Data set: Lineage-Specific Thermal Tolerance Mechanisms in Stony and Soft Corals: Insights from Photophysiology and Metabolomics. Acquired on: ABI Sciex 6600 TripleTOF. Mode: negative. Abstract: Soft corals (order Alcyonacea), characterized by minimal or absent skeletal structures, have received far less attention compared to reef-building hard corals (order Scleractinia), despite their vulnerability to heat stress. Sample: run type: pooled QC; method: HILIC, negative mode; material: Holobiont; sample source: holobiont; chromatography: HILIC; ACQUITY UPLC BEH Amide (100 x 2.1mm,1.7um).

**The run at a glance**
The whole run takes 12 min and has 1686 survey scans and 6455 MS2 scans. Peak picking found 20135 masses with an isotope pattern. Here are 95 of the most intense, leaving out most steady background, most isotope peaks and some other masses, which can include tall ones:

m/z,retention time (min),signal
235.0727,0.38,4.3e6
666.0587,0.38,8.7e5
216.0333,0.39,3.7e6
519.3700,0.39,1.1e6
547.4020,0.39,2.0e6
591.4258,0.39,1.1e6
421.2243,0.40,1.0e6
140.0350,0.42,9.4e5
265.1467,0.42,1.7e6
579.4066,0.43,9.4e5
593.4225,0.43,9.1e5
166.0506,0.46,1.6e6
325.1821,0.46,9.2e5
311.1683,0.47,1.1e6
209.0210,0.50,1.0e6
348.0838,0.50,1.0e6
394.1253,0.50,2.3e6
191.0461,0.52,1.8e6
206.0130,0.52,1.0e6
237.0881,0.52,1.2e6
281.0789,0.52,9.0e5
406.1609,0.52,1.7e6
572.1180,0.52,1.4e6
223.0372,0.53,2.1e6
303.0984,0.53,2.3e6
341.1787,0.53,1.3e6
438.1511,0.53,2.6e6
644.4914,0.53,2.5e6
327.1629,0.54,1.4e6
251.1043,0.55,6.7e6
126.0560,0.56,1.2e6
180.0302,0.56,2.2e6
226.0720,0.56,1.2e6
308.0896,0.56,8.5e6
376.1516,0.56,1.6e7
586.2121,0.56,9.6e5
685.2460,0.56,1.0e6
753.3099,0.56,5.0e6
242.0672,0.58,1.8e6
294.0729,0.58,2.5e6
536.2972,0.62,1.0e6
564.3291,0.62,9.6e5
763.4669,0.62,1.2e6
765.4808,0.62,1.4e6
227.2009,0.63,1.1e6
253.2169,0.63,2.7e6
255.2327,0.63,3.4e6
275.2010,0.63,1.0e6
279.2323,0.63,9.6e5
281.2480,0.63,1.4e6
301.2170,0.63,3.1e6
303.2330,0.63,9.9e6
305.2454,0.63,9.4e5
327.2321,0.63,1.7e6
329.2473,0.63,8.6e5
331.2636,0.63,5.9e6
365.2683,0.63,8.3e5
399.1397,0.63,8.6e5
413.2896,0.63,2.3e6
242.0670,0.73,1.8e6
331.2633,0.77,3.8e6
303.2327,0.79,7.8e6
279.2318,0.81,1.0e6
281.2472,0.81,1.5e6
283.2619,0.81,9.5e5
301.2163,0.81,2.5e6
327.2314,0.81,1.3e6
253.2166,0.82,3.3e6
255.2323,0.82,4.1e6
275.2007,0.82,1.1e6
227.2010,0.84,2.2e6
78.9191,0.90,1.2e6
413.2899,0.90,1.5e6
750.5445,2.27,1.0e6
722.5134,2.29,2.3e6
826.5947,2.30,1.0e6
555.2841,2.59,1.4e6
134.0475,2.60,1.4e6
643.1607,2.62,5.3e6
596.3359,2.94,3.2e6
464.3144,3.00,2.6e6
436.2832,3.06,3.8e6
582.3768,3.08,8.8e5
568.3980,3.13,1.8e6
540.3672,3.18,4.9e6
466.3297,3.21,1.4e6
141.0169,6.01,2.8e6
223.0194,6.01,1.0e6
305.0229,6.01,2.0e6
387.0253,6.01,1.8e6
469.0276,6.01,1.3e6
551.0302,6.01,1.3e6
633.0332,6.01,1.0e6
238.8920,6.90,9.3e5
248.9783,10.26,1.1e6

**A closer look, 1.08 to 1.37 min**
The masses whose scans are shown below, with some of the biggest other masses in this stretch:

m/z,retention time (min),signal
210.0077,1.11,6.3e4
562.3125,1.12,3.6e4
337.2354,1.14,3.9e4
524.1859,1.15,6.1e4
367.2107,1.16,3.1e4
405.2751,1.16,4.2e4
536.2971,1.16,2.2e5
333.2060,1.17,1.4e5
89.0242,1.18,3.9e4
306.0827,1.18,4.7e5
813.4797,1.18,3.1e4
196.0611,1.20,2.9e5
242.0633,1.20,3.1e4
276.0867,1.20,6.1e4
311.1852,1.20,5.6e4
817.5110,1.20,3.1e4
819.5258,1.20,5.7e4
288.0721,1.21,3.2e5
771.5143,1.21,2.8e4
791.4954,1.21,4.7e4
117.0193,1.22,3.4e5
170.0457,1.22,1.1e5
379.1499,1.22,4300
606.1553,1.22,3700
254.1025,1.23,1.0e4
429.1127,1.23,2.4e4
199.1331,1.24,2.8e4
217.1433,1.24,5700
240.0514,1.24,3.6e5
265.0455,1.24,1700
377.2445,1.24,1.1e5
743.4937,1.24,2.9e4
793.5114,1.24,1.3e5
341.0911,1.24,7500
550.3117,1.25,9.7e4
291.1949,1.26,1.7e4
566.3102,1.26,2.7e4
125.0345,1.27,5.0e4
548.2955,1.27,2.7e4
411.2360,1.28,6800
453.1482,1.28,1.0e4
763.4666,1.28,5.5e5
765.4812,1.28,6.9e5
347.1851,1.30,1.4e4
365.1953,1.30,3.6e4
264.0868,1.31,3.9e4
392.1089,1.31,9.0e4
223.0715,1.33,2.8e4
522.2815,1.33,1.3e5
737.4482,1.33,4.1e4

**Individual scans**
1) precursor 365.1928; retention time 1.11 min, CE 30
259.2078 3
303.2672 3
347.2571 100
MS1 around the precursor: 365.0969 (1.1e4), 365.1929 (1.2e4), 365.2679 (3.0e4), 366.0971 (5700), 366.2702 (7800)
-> Tentative composition C20H29O6-. Another ion of the same compound would help confirm this. Much of the strong signal is not assigned to this ion. The spectrum may be mixed.

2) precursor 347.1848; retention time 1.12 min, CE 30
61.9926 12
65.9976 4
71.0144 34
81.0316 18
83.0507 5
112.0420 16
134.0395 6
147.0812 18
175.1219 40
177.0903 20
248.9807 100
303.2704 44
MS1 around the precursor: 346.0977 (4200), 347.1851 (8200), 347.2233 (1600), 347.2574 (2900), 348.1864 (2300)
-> Tentative composition C20H27O5-. Much of the strong signal is not assigned to this ion.

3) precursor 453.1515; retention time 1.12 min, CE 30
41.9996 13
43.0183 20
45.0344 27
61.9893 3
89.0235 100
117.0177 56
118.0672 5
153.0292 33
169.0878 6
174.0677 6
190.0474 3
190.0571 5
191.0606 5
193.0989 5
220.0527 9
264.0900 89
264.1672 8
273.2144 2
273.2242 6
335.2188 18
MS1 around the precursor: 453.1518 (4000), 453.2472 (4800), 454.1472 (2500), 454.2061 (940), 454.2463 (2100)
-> Small ions: 118.0672 C8H8N-, 89.0235 C3H5O3-, 45.0344 C2H5O-, 43.0183 C2H3O-. No formula scored well. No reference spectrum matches. The spectrum may be mixed.

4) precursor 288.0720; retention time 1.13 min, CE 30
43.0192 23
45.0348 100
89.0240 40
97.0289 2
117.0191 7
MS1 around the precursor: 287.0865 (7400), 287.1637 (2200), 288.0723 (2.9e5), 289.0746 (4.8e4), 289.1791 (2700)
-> Tentative composition C11H14NO8-.
Annotated peaks:
- 117.0191: C4H5O4- (C7H9NO4 lost)
- 89.0240: C3H5O3- (C8H9NO5 lost)
- 45.0348: C2H5O-
- 43.0192: C2H3O-

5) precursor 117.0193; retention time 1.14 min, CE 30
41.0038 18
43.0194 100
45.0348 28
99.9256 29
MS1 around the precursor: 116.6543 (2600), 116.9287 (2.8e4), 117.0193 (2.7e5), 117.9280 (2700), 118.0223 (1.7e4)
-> Ion C4H5O4-, likely [M-H]- of C4H6O4; structure open.
Annotated peaks:
- 45.0348: C2H5O- (C2O3 lost)
- 43.0194: C2H3O- (C2H2O3 lost)
- 41.0038: C2HO- (C2H4O3 lost)
Structure candidates for C4H6O4 [M-H]-, most likely first:
- 2-ethoxy-2-oxoacetic acid, CCOC(=O)C(=O)O, p=19%
- not listed, p=81%

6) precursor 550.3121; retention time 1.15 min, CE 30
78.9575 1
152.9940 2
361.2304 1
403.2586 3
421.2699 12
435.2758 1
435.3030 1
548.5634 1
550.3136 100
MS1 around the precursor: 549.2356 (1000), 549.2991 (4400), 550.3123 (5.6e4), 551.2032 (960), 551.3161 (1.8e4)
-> A weak lead: PS O-20:1, C26H50NO9P, [M-H]-.
Annotated peaks:
- 550.3136: C26H49NO9P- (precursor)
- 435.2758: C25H39O6-
- 421.2699: C21H42O6P- (C5H7NO3 lost)

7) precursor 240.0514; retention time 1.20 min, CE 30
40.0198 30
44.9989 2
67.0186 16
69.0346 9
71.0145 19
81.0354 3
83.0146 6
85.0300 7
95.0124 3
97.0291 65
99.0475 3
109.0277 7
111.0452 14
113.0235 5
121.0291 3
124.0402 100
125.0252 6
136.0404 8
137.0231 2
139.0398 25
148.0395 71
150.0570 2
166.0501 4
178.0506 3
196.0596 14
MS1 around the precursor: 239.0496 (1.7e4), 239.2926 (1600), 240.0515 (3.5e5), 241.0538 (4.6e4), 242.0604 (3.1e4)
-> Composition C10H10NO6-; not identified further.
Annotated peaks:
- 148.0395: C8H6NO2- (C2H4O4 lost)
- 139.0398: C7H7O3- (C3H3NO3 lost)
- 136.0404: C7H6NO2- (C3H4O4 lost)
- 125.0252: C6H5O3- (C4H5NO3 lost)
- 124.0402: C6H6NO2- (C4H4O4 lost)
- 113.0235: C5H5O3- (C5H5NO3 lost)
- 111.0452: C6H7O2- (C4H3NO4 lost)
- 97.0291: C5H5O2- (C5H5NO4 lost)
- 85.0300: C4H5O2- (C6H5NO4 lost)
- 83.0146: C4H3O2- (C6H7NO4 lost)
- 71.0145: C3H3O2- (C7H7NO4 lost)
- 69.0346: C4H5O- (C6H5NO5 lost)
- 67.0186: C4H3O- (C6H7NO5 lost)
- 40.0198: C2H2N-

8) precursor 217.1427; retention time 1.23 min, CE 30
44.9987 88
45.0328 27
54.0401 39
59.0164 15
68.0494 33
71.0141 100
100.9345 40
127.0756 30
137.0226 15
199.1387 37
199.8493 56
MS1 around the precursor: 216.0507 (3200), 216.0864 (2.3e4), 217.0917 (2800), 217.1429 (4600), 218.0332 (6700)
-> Tentative composition C11H21O4-. This scan alone may not settle the call.

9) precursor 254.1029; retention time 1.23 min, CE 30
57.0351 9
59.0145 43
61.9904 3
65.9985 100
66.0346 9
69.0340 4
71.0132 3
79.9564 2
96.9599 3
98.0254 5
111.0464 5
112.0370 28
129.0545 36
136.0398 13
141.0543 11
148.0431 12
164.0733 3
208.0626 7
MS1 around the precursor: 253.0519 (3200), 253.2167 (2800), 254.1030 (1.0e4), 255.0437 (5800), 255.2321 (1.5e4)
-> Ion C12H16NO5-, likely [M-H]- of C12H17NO5; structure open.
Annotated peaks:
- 208.0626: C10H10NO4- (C2H6O lost)
- 141.0543: C7H9O3- (C5H7NO2 lost)
- 136.0398: C7H6NO2- (C5H10O3 lost)
- 129.0545: C6H9O3- (C6H7NO2 lost)
- 111.0464: C6H7O2- (C6H9NO3 lost)
- 98.0254: C4H4NO2- (C8H12O3 lost)
- 69.0340: C4H5O- (C8H11NO4 lost)
- 66.0346: C4H4N- (C8H12O5 lost)
- 65.9985: C3NO- (C9H16O4 lost)
- 59.0145: C2H3O2- (C10H13NO3 lost)
- 57.0351: C3H5O- (C9H11NO4 lost)

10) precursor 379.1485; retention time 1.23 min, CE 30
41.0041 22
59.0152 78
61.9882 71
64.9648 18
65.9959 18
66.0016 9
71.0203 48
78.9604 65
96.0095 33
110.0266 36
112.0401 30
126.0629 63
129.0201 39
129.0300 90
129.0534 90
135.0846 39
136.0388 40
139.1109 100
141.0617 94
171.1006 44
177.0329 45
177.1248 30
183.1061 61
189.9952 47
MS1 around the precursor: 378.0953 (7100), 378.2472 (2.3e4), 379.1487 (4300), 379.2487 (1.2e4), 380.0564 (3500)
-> Small ions: 96.0095 C4H2NO2-, 59.0152 C2H3O2-, 41.0041 C2HO-. No formula scored well. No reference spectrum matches. The spectrum may be mixed.

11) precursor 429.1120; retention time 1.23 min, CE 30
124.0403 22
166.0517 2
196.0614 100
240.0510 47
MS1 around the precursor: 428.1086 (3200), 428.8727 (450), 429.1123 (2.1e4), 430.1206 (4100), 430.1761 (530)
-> Candidate ion formulas, none certain: C21H21N2O6S- 0.33; C17H21N2O11- 0.13. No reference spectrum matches.

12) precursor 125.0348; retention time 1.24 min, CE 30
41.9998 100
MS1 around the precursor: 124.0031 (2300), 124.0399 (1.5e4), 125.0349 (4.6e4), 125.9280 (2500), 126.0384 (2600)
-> Composition C5H5N2O2-; not identified further. This scan alone may not settle the call.
Annotated peaks:
- 41.9998: CNO- (C4H5NO lost)
Structure candidates for C5H6N2O2 [M-H]-, most likely first:
- Thymine, Cc1cnc(O)nc1O, p=17%
- not listed, p=83%

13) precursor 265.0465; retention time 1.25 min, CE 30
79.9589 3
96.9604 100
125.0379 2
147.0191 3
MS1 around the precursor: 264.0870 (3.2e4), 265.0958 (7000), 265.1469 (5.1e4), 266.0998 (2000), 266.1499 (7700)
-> Reads as inorganic or metal-containing ion. The spectrum may be mixed.

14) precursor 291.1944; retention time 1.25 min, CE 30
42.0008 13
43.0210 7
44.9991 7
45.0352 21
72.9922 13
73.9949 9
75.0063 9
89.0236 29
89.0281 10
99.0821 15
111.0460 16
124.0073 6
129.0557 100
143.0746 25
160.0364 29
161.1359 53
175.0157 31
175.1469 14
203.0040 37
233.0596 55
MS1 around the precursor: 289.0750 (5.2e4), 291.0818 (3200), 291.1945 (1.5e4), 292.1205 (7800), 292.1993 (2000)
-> Composition C18H27O3-; not identified further. This scan alone may not settle the call. Much of the strong signal is not assigned to this ion.

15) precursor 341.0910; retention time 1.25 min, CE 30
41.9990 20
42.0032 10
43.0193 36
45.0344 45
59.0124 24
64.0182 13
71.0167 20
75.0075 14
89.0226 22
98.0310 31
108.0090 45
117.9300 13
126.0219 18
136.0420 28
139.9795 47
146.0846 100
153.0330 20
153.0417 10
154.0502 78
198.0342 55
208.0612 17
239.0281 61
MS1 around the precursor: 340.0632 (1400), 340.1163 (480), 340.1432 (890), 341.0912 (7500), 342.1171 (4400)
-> Small ions: 75.0075 C2H3O3-, 59.0124 C2H3O2-, 45.0344 C2H5O-, 43.0193 C2H3O-. No formula scored well. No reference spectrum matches.

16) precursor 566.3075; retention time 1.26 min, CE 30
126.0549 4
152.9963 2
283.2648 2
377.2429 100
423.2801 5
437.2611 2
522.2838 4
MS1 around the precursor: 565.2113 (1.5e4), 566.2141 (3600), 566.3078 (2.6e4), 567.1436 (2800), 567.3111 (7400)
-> Tentative composition C26H49NO10P-.

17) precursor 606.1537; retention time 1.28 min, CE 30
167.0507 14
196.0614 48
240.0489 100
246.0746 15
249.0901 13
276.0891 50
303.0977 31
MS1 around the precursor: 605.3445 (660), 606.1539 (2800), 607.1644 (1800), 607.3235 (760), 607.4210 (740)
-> Candidate ion formulas, none certain: C20H32NO20- 0.28. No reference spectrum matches.

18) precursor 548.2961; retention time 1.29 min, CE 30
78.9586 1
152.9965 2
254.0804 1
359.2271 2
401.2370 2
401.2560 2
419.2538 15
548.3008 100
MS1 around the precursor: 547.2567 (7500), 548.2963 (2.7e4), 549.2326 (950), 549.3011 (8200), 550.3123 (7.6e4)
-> Tentative composition C26H47NO9P-.
Annotated peaks:
- 548.3008: C26H47NO9P- (precursor)
- 419.2538: C21H40O6P- (C5H7NO3 lost)
- 152.9965: C3H6O5P-
- 78.9586: O3P-

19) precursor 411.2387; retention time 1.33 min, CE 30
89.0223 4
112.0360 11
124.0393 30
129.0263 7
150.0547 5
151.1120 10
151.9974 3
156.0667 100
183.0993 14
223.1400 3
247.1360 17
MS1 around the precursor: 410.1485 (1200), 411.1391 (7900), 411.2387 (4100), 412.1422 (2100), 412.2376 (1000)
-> Tentative composition C22H35O7-. This scan alone may not settle the call. Much of the strong signal is not assigned to this ion. The spectrum may be mixed.

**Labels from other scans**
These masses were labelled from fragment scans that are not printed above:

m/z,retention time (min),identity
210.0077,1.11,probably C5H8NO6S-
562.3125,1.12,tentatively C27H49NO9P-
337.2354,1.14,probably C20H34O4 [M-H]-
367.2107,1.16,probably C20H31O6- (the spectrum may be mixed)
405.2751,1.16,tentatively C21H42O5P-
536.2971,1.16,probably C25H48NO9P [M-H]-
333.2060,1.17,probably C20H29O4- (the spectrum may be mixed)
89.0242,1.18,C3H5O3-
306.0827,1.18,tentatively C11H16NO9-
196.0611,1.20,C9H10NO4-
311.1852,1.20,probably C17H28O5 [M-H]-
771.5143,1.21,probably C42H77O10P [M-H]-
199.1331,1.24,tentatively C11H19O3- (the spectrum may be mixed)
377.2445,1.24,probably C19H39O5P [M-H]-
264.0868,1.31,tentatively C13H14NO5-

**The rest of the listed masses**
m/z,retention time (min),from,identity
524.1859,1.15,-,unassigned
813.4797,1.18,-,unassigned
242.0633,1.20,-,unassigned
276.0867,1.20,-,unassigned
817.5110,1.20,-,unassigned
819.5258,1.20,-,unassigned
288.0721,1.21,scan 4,tentatively C11H14NO8-
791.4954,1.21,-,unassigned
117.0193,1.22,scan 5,probably C4H6O4 [M-H]-
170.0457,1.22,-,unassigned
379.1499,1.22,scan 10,unassigned
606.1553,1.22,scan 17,unassigned
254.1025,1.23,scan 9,probably C12H17NO5 [M-H]-
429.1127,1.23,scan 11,unassigned
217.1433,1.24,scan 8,tentatively C11H21O4-
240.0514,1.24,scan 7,C10H10NO6-
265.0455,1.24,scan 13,probably an inorganic or metal-containing ion
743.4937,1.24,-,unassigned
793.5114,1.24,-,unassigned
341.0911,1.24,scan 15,unassigned
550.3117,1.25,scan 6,"tentatively PS O-20:1, C26H50NO9P [M-H]-"
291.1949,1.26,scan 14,probably C18H27O3- (the spectrum may be mixed)
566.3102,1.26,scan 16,tentatively C26H49NO10P-
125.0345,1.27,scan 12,probably C5H5N2O2-
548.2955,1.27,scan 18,tentatively C26H47NO9P-
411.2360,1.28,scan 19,tentatively C22H35O7- (the spectrum may be mixed)
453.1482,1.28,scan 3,unassigned
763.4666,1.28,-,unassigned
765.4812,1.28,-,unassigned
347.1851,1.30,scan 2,tentatively C20H27O5- (the spectrum may be mixed)
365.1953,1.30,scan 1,tentatively C20H29O6- (the spectrum may be mixed)
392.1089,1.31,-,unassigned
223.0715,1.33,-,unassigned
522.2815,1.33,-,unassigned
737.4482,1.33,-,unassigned